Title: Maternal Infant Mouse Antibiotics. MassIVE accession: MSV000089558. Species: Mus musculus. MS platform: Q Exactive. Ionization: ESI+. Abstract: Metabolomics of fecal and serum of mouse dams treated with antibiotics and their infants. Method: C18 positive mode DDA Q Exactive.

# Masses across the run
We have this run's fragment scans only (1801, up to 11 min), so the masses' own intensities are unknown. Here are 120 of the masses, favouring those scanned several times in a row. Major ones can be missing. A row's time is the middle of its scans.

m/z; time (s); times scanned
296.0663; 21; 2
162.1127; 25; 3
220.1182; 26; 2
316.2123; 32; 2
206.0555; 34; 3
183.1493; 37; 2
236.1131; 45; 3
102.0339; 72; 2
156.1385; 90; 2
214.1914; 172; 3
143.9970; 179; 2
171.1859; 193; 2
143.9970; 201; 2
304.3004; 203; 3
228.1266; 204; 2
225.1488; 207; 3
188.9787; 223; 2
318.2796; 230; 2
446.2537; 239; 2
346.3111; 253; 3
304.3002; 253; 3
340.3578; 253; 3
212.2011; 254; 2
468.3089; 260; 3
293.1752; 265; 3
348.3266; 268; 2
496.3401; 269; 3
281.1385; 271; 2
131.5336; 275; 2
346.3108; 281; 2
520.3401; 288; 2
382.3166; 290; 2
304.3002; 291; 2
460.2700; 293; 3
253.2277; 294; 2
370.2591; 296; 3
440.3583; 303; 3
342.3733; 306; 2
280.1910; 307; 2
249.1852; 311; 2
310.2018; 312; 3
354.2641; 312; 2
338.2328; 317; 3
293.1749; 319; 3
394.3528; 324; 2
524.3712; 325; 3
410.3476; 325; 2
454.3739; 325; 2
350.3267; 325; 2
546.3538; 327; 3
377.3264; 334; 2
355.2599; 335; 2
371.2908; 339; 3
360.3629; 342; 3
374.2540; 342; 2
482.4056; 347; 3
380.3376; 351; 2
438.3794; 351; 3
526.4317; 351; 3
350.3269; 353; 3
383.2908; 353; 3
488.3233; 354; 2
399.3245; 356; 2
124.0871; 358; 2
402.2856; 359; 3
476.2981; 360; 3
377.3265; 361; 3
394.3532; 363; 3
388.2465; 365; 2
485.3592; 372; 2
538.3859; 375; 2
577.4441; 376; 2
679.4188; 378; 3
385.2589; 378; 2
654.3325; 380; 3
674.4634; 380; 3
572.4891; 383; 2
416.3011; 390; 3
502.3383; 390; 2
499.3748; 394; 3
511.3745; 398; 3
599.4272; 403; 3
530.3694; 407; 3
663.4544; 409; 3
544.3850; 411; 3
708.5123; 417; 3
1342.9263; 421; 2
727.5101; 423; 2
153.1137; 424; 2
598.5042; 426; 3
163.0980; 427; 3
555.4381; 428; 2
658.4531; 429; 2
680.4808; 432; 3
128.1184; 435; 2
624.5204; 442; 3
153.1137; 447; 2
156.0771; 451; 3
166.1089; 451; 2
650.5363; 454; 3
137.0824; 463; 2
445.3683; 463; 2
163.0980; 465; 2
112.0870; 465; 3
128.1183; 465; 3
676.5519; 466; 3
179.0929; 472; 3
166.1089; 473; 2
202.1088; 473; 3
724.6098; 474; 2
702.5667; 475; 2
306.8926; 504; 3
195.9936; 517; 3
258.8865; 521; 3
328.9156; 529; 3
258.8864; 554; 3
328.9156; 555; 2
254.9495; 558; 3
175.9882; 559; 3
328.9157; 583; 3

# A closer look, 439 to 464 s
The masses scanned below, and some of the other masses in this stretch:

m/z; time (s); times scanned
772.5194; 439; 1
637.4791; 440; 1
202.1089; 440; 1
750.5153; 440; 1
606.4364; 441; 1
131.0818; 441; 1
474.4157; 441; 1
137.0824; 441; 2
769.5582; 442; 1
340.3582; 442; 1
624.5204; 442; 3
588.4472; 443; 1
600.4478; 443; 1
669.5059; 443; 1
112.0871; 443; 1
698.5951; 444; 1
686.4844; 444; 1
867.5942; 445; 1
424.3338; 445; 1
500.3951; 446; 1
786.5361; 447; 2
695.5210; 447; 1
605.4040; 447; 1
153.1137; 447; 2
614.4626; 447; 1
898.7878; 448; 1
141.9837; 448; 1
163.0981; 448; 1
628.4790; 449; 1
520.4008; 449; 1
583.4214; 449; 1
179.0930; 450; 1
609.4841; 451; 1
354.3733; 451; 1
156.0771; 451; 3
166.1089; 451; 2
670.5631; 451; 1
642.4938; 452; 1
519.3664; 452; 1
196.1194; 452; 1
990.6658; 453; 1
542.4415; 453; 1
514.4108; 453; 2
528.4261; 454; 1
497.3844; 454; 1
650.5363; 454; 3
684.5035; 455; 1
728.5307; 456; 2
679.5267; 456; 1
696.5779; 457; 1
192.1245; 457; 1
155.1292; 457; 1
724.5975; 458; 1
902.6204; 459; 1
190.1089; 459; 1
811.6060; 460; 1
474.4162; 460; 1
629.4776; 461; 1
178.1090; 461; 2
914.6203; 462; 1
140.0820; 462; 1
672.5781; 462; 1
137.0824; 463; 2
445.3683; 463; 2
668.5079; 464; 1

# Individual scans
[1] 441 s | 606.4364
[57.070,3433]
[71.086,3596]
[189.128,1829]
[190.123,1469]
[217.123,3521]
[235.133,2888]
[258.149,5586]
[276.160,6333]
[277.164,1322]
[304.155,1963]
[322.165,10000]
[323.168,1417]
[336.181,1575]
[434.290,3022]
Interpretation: Fragments with one fitting formula: 71.086 C5H11+, 57.070 C4H9+.

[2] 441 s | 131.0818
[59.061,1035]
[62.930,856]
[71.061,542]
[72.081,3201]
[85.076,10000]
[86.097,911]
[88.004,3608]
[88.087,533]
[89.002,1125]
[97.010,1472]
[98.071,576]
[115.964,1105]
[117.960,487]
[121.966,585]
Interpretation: C5H11N2O2+; most likely C5H10N2O2 as [M+H]+. No structure assigned. Estimated probability 0.90.
Assigned peaks:
m/z 59.061 C2H7N2+ (loss of C3H4O2)
m/z 71.061 C3H7N2+ (loss of C2H4O2)
m/z 72.081 C4H10N+ (loss of CHNO2)
m/z 85.076 C4H9N2+ (loss of CH2O2)

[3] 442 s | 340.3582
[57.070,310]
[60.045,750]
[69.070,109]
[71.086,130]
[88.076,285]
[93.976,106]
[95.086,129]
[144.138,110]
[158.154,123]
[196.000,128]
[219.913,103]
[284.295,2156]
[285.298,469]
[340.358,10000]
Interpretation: C22H46NO+; most likely C22H45NO as [M+H]+. No structure assigned. Estimated probability 0.93.
Ranked candidates for C22H45NO [M+H]+:
12% N-butyloctadecanamide, CCCCCCCCCCCCCCCCCC(=O)NCCCC
88% other
Assigned peaks:
m/z 57.070 C4H9+
m/z 60.045 C2H6NO+
m/z 69.070 C5H9+
m/z 71.086 C5H11+
m/z 88.076 C4H10NO+
m/z 95.086 C7H11+
m/z 144.138 C8H18NO+
m/z 158.154 C9H20NO+
m/z 284.295 C18H38NO+ (loss of C4H8)
m/z 340.358 precursor

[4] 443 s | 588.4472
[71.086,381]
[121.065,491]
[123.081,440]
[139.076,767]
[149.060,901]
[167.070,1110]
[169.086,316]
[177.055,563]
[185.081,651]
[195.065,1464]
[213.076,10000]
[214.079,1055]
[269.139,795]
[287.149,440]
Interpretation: C32H62NO8+; most likely C32H58O8 as [M+NH4]+. No structure assigned. Estimated probability 0.88.
Ranked candidates for C32H58O8 [M+NH4]+:
27% tris(2-ethylhexyl) 2-acetyloxypropane-1,2,3-tricarboxylate, CCCCC(CC)COC(=O)CC(CC(=O)OCC(CC)CCCC)(OC(C)=O)C(=O)OCC(CC)CCCC
73% other
Assigned peaks:
m/z 121.065 C8H9O+
m/z 123.081 C8H11O+
m/z 139.076 C8H11O2+
m/z 149.060 C9H9O2+
m/z 167.070 C9H11O3+
m/z 177.055 C10H9O3+
m/z 185.081 C9H13O4+
m/z 195.065 C10H11O4+
m/z 213.076 C10H13O5+
m/z 269.139 C14H21O5+
m/z 287.149 C14H23O6+

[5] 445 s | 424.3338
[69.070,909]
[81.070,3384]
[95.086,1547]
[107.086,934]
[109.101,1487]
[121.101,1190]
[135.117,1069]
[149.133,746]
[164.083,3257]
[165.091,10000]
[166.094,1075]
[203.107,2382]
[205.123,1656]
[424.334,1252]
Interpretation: The ion is best explained as C29H44O2+.
Assigned peaks:
m/z 69.070 C5H9+
m/z 81.070 C6H9+
m/z 95.086 C7H11+
m/z 107.086 C8H11+
m/z 109.101 C8H13+
m/z 121.101 C9H13+
m/z 135.117 C10H15+
m/z 149.133 C11H17+
m/z 164.083 C10H12O2+•
m/z 165.091 C10H13O2+
m/z 203.107 C13H15O2+
m/z 205.123 C13H17O2+
m/z 424.334 precursor

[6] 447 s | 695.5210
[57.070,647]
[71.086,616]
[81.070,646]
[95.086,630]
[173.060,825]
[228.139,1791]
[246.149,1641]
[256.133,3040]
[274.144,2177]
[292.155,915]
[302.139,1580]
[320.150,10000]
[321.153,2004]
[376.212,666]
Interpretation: Fragments with one fitting formula: 95.086 C7H11+, 81.070 C6H9+, 71.086 C5H11+, 57.070 C4H9+.

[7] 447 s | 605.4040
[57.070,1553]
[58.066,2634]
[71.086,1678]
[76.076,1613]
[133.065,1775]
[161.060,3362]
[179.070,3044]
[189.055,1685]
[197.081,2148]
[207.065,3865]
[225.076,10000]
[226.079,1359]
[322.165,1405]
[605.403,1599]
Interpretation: C33H58NaO8+; most likely C33H58O8 as [M+Na]+. No structure assigned. Another ion of the same compound would help confirm this. Estimated probability 0.71.
Assigned peaks:
m/z 57.070 C4H9+
m/z 71.086 C5H11+
m/z 133.065 C9H9O+
m/z 161.060 C10H9O2+
m/z 179.070 C10H11O3+
m/z 189.055 C11H9O3+
m/z 197.081 C10H13O4+
m/z 207.065 C11H11O4+
m/z 225.076 C11H13O5+
m/z 605.403 precursor

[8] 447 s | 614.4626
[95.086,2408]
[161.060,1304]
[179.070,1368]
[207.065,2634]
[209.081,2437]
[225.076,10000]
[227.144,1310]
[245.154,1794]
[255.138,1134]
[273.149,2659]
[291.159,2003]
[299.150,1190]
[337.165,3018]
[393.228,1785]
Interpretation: Fragments with one fitting formula: 95.086 C7H11+.

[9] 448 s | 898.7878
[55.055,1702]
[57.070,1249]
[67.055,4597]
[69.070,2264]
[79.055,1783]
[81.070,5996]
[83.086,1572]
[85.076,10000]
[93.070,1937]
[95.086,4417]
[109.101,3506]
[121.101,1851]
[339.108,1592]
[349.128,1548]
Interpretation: Tentative composition C57H104NO6+. Estimated probability 0.57.
Assigned peaks:
m/z 55.055 C4H7+
m/z 57.070 C4H9+
m/z 67.055 C5H7+
m/z 69.070 C5H9+
m/z 79.055 C6H7+
m/z 81.070 C6H9+
m/z 83.086 C6H11+
m/z 93.070 C7H9+
m/z 95.086 C7H11+
m/z 109.101 C8H13+
m/z 121.101 C9H13+

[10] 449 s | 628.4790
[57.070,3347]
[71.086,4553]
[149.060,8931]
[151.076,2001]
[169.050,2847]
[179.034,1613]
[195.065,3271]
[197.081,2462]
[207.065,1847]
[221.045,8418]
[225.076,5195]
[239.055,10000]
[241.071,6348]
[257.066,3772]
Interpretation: Fragments with one fitting formula: 169.050 C8H9O4+, 71.086 C5H11+, 57.070 C4H9+.

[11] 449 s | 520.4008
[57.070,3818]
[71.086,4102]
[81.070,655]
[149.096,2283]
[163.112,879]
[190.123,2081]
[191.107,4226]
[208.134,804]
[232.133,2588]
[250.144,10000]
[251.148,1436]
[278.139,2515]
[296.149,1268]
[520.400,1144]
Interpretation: Tentative composition C31H54NO5+. Estimated probability 0.53.
Assigned peaks:
m/z 57.070 C4H9+
m/z 71.086 C5H11+
m/z 81.070 C6H9+
m/z 149.096 C10H13O+
m/z 163.112 C11H15O+
m/z 190.123 C12H16NO+
m/z 191.107 C12H15O2+
m/z 208.134 C12H18NO2+
m/z 232.133 C14H18NO2+
m/z 250.144 C14H20NO3+
m/z 278.139 C15H20NO4+
m/z 296.149 C15H22NO5+
m/z 520.400 precursor

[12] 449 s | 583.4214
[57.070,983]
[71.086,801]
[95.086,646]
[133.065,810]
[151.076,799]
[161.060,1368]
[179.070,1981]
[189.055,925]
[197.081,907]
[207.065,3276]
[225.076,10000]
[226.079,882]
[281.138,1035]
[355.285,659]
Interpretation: Elutes with scan 7, and the two masses fit one molecule, C33H58O8, as [M+Na]+ there and [M+H]+ here. Going by this scan only: Fragments with one fitting formula: 151.076 C9H11O2+, 95.086 C7H11+, 71.086 C5H11+, 57.070 C4H9+.

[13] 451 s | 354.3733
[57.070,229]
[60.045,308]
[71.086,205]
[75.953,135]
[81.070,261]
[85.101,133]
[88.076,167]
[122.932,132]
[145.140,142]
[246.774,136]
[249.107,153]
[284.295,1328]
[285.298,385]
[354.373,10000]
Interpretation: C23H48NO+; most likely C23H47NO as [M+H]+. No structure assigned. Estimated probability 0.95.
Ranked candidates for C23H47NO [M+H]+:
13% N-(3-methylbutyl)octadecanamide, CCCCCCCCCCCCCCCCCC(=O)NCCC(C)C
8% N-pentan-3-yloctadecanamide, CCCCCCCCCCCCCCCCCC(=O)NC(CC)CC
5% N-(3-methylbutan-2-yl)octadecanamide, CCCCCCCCCCCCCCCCCC(=O)NC(C)C(C)C
5% amylamine-C18:0, CCCCCCCCCCCCCCCCCC(=O)NCCCCC
69% other
Assigned peaks:
m/z 57.070 C4H9+
m/z 60.045 C2H6NO+
m/z 71.086 C5H11+
m/z 81.070 C6H9+
m/z 85.101 C6H13+
m/z 88.076 C4H10NO+
m/z 284.295 C18H38NO+ (loss of C5H10)
m/z 354.373 precursor

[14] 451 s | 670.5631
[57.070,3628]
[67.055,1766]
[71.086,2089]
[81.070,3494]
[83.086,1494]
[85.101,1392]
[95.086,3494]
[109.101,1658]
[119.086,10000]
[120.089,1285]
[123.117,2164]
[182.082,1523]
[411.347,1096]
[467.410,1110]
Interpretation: Tentative composition C39H76NO7+.
Assigned peaks:
m/z 57.070 C4H9+
m/z 67.055 C5H7+
m/z 71.086 C5H11+
m/z 81.070 C6H9+
m/z 83.086 C6H11+
m/z 85.101 C6H13+
m/z 95.086 C7H11+
m/z 109.101 C8H13+
m/z 119.086 C9H11+
m/z 123.117 C9H15+
m/z 182.082 C9H12NO3+
m/z 411.347 C25H47O4+
m/z 467.410 C29H55O4+

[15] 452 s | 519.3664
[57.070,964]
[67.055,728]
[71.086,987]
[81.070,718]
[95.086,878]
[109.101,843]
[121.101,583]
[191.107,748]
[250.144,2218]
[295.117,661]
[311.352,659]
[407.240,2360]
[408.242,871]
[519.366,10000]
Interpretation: Fragments with one fitting formula: 121.101 C9H13+, 109.101 C8H13+, 95.086 C7H11+, 81.070 C6H9+, 71.086 C5H11+, 67.055 C5H7+, 57.070 C4H9+.

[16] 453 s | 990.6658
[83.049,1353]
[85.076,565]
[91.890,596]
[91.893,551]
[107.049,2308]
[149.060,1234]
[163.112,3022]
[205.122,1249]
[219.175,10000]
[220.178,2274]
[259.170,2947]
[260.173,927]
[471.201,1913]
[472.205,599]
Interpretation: Tentative composition C59H92NO11+. Estimated probability 0.61.
Ranked candidates for C59H88O11 [M+NH4]+:
41% CCC(=O)OCC(COC(=O)CCc1cc(C(C)(C)C)c(O)c(C(C)(C)C)c1)(COC(=O)CCc1cc(C(C)(C)C)c(O)c(C(C)(C)C)c1)COC(=O)CCc1cc(C(C)(C)C)c(O)c(C(C)(C)C)c1
59% other
Assigned peaks:
m/z 83.049 C5H7O+
m/z 107.049 C7H7O+
m/z 149.060 C9H9O2+
m/z 163.112 C11H15O+
m/z 205.122 C13H17O2+
m/z 219.175 C15H23O+
m/z 259.170 C17H23O2+
m/z 471.201 C26H31O8+

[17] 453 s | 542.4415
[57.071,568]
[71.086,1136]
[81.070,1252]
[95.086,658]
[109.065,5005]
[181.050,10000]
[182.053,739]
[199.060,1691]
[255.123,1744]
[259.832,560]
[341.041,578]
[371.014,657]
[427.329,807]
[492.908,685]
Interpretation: Fragments with one fitting formula: 109.065 C7H9O+, 95.086 C7H11+, 81.070 C6H9+, 71.086 C5H11+, 57.071 C4H9+.

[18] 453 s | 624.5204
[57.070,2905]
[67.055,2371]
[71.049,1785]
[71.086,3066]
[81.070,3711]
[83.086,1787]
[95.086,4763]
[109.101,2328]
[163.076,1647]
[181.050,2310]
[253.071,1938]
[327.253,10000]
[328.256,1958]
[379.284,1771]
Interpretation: Tentative composition C37H70NO6+.
Assigned peaks:
m/z 57.070 C4H9+
m/z 67.055 C5H7+
m/z 71.049 C4H7O+
m/z 71.086 C5H11+
m/z 81.070 C6H9+
m/z 83.086 C6H11+
m/z 95.086 C7H11+
m/z 109.101 C8H13+
m/z 163.076 C10H11O2+
m/z 181.050 C9H9O4+
m/z 327.253 C19H35O4+
m/z 379.284 C23H39O4+

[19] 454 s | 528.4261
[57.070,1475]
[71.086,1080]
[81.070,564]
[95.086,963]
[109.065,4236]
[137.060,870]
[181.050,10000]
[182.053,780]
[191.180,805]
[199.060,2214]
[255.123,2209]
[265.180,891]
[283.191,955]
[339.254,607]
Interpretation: Fragments with one fitting formula: 137.060 C8H9O2+, 109.065 C7H9O+, 95.086 C7H11+, 81.070 C6H9+, 71.086 C5H11+, 57.070 C4H9+.

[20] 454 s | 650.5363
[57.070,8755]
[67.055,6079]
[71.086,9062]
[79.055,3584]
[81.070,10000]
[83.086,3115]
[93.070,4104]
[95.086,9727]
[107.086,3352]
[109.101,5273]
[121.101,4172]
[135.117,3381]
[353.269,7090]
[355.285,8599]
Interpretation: triacylglycerol; TG 36:3; C39H68O6; [M+NH4]+.
Assigned peaks:
m/z 57.070 C4H9+
m/z 67.055 C5H7+
m/z 71.086 C5H11+
m/z 79.055 C6H7+
m/z 81.070 C6H9+
m/z 83.086 C6H11+
m/z 93.070 C7H9+
m/z 95.086 C7H11+
m/z 107.086 C8H11+
m/z 109.101 C8H13+
m/z 121.101 C9H13+
m/z 135.117 C10H15+
m/z 353.269 C21H37O4+
m/z 355.285 C21H39O4+

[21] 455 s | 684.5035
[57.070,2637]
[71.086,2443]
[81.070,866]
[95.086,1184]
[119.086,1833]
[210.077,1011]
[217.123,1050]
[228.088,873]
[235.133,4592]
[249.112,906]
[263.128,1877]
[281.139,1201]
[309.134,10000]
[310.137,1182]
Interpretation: Ranked ion formulas (unconfirmed): C38H70NO9+, score 0.19. Fragments with one fitting formula: 119.086 C9H11+, 95.086 C7H11+, 81.070 C6H9+, 71.086 C5H11+, 57.070 C4H9+.

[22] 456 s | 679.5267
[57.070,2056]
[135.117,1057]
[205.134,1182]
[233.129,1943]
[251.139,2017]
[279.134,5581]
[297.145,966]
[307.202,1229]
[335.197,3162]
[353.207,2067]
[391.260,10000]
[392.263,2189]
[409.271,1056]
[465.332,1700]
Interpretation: Ranked ion formulas (unconfirmed): C39H71N2O7+, score 0.50. Fragments with one fitting formula: 135.117 C10H15+, 57.070 C4H9+.

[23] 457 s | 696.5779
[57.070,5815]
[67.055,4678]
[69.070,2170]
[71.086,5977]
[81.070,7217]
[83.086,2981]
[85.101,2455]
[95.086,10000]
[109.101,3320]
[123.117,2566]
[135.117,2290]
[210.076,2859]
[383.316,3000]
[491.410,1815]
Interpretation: Tentative composition C41H78NO7+. Estimated probability 0.56.
Assigned peaks:
m/z 57.070 C4H9+
m/z 67.055 C5H7+
m/z 69.070 C5H9+
m/z 71.086 C5H11+
m/z 81.070 C6H9+
m/z 83.086 C6H11+
m/z 85.101 C6H13+
m/z 95.086 C7H11+
m/z 109.101 C8H13+
m/z 123.117 C9H15+
m/z 135.117 C10H15+
m/z 210.076 C10H12NO4+
m/z 383.316 C23H43O4+
m/z 491.410 C31H55O4+

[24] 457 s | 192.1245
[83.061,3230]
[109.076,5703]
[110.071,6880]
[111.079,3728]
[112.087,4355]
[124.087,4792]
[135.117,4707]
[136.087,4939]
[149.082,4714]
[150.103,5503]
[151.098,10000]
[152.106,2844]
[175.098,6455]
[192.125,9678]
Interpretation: The ion is C9H14N5+. Estimated probability 1.00.
Assigned peaks:
m/z 83.061 C4H7N2+
m/z 109.076 C6H9N2+ (loss of C3H5N3)
m/z 110.071 C5H8N3+ (loss of C4H6N2)
m/z 112.087 C5H10N3+ (loss of C4H4N2)
m/z 124.087 C6H10N3+ (loss of C3H4N2)
m/z 136.087 C7H10N3+ (loss of C2H4N2)
m/z 149.082 C7H9N4+ (loss of C2H5N)
m/z 150.103 C8H12N3+ (loss of CH2N2)
m/z 151.098 C7H11N4+ (loss of C2H3N)
m/z 152.106 C7H12N4+•
m/z 175.098 C9H11N4+ (loss of NH3)
m/z 192.125 precursor

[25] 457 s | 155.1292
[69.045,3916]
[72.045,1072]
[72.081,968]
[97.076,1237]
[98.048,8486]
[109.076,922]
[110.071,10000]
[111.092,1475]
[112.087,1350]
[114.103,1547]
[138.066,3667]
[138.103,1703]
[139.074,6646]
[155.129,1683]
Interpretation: The ion is C7H15N4+. Estimated probability 0.99.
Assigned peaks:
m/z 69.045 C3H5N2+ (loss of C4H10N2)
m/z 72.081 C4H10N+ (loss of C3H5N3)
m/z 97.076 C5H9N2+ (loss of C2H6N2)
m/z 109.076 C6H9N2+ (loss of CH6N2)
m/z 110.071 C5H8N3+ (loss of C2H7N)
m/z 111.092 C6H11N2+ (loss of CH4N2)
m/z 112.087 C5H10N3+ (loss of C2H5N)
m/z 114.103 C5H12N3+ (loss of C2H3N)
m/z 138.103 C7H12N3+ (loss of NH3)
m/z 155.129 precursor

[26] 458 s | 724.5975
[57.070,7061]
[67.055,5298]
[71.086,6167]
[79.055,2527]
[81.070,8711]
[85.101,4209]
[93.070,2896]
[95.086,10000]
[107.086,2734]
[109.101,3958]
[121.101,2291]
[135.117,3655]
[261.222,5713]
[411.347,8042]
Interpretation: Fragments with one fitting formula: 135.117 C10H15+, 121.101 C9H13+, 109.101 C8H13+, 107.086 C8H11+, 95.086 C7H11+, 93.070 C7H9+, 85.101 C6H13+, 81.070 C6H9+, 79.055 C6H7+, 71.086 C5H11+, 67.055 C5H7+, 57.070 C4H9+.

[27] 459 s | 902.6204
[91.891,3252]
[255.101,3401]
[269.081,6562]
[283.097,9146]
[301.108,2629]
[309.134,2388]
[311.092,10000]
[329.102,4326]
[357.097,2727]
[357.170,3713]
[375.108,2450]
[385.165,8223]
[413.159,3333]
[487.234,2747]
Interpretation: Unknown.

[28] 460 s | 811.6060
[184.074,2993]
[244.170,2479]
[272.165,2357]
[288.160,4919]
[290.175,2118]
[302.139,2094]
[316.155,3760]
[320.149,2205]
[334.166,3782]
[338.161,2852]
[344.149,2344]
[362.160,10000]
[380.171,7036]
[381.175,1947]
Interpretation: Unknown.

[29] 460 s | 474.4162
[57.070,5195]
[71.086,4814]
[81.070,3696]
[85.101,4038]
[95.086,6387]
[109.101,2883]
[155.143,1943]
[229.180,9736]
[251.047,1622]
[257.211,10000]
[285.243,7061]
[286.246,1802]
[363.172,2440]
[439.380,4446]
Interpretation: Level 3: DG 24:0 | C27H52O5 | [M+NH4]+.
Assigned peaks:
m/z 57.070 C4H9+
m/z 71.086 C5H11+
m/z 81.070 C6H9+
m/z 85.101 C6H13+
m/z 95.086 C7H11+
m/z 109.101 C8H13+
m/z 155.143 C10H19O+
m/z 229.180 C13H25O3+
m/z 257.211 C15H29O3+
m/z 285.243 C17H33O3+
m/z 439.380 C27H51O4+ (loss of H2O + NH3)

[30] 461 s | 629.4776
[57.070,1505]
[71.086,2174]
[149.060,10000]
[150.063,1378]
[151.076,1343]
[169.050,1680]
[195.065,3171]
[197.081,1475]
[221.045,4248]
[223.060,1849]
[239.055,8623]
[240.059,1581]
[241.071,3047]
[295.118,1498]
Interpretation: Ranked ion formulas (unconfirmed): C39H65O6+, score 0.86. If C39H65O6+: peaks explained: 295.118 C15H19O6+, 241.071 C11H13O6+, 239.055 C11H11O6+, 223.060 C11H11O5+, 221.045 C11H9O5+, 197.081 C10H13O4+, 195.065 C10H11O4+, 169.050 C8H9O4+, 151.076 C9H11O2+, 149.060 C9H9O2+, 71.086 C5H11+, 57.070 C4H9+.

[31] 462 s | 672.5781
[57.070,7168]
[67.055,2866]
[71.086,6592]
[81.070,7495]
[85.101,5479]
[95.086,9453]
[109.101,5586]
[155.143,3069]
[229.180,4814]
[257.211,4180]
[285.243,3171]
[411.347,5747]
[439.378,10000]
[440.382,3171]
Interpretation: The ion is C39H78NO7+. Estimated probability 0.92. Likely class: Glycerolipids.
Assigned peaks:
m/z 57.070 C4H9+
m/z 67.055 C5H7+
m/z 71.086 C5H11+
m/z 81.070 C6H9+
m/z 85.101 C6H13+
m/z 95.086 C7H11+
m/z 109.101 C8H13+
m/z 155.143 C10H19O+
m/z 229.180 C13H25O3+
m/z 257.211 C15H29O3+
m/z 285.243 C17H33O3+
m/z 411.347 C25H47O4+
m/z 439.378 C27H51O4+

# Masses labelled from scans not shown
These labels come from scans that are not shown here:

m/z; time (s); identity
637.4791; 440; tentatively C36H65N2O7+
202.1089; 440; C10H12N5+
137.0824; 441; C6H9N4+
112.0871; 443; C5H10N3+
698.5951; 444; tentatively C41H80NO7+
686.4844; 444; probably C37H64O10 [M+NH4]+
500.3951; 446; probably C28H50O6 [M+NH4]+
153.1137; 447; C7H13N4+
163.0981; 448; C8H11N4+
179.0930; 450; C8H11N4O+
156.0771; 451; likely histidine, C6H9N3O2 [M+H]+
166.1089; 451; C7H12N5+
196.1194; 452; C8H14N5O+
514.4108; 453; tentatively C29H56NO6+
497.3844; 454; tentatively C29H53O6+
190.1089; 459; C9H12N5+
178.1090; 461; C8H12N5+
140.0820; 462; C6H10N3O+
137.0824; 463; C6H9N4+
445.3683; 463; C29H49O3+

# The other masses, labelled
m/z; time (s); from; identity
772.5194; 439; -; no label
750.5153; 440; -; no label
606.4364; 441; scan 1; no label
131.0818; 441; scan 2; probably C5H10N2O2 [M+H]+
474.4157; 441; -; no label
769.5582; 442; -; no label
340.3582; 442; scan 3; probably C22H45NO [M+H]+
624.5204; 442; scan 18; tentatively C37H70NO6+
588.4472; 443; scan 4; probably C32H58O8 [M+NH4]+
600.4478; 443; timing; probably [M+NH4]+ of the molecule that gives 605.4040 (C33H58O8)
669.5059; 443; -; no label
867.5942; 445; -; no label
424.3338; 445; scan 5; C29H44O2+
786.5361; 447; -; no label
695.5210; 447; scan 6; no label
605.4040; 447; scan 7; probably C33H58O8 [M+Na]+
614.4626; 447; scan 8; no label
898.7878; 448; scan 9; tentatively C57H104NO6+
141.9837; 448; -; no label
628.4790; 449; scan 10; no label
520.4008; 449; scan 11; tentatively C31H54NO5+
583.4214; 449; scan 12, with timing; probably [M+H]+ of the molecule that gives 605.4040 (C33H58O8)
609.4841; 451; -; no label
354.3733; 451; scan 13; probably C23H47NO [M+H]+
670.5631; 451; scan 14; tentatively C39H76NO7+
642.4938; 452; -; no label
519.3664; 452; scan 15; no label
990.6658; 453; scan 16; tentatively C59H92NO11+
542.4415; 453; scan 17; no label
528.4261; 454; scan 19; no label
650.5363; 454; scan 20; TG 36:3, C39H68O6 [M+NH4]+
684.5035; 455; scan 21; no label
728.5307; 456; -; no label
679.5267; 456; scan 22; no label
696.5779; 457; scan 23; tentatively C41H78NO7+
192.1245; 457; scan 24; C9H14N5+
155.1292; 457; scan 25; C7H15N4+
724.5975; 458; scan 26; no label
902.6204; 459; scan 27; no label
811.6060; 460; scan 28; no label
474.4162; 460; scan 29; DG 24:0, C27H52O5 [M+NH4]+
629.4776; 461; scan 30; no label
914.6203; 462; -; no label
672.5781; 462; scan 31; C39H78NO7+
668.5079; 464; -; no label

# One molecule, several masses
- At 447 s, 3 masses probably come from one molecule, C33H58O8: 605.4040 [M+Na]+, 583.4214 [M+H]+ and 600.4478 [M+NH4]+.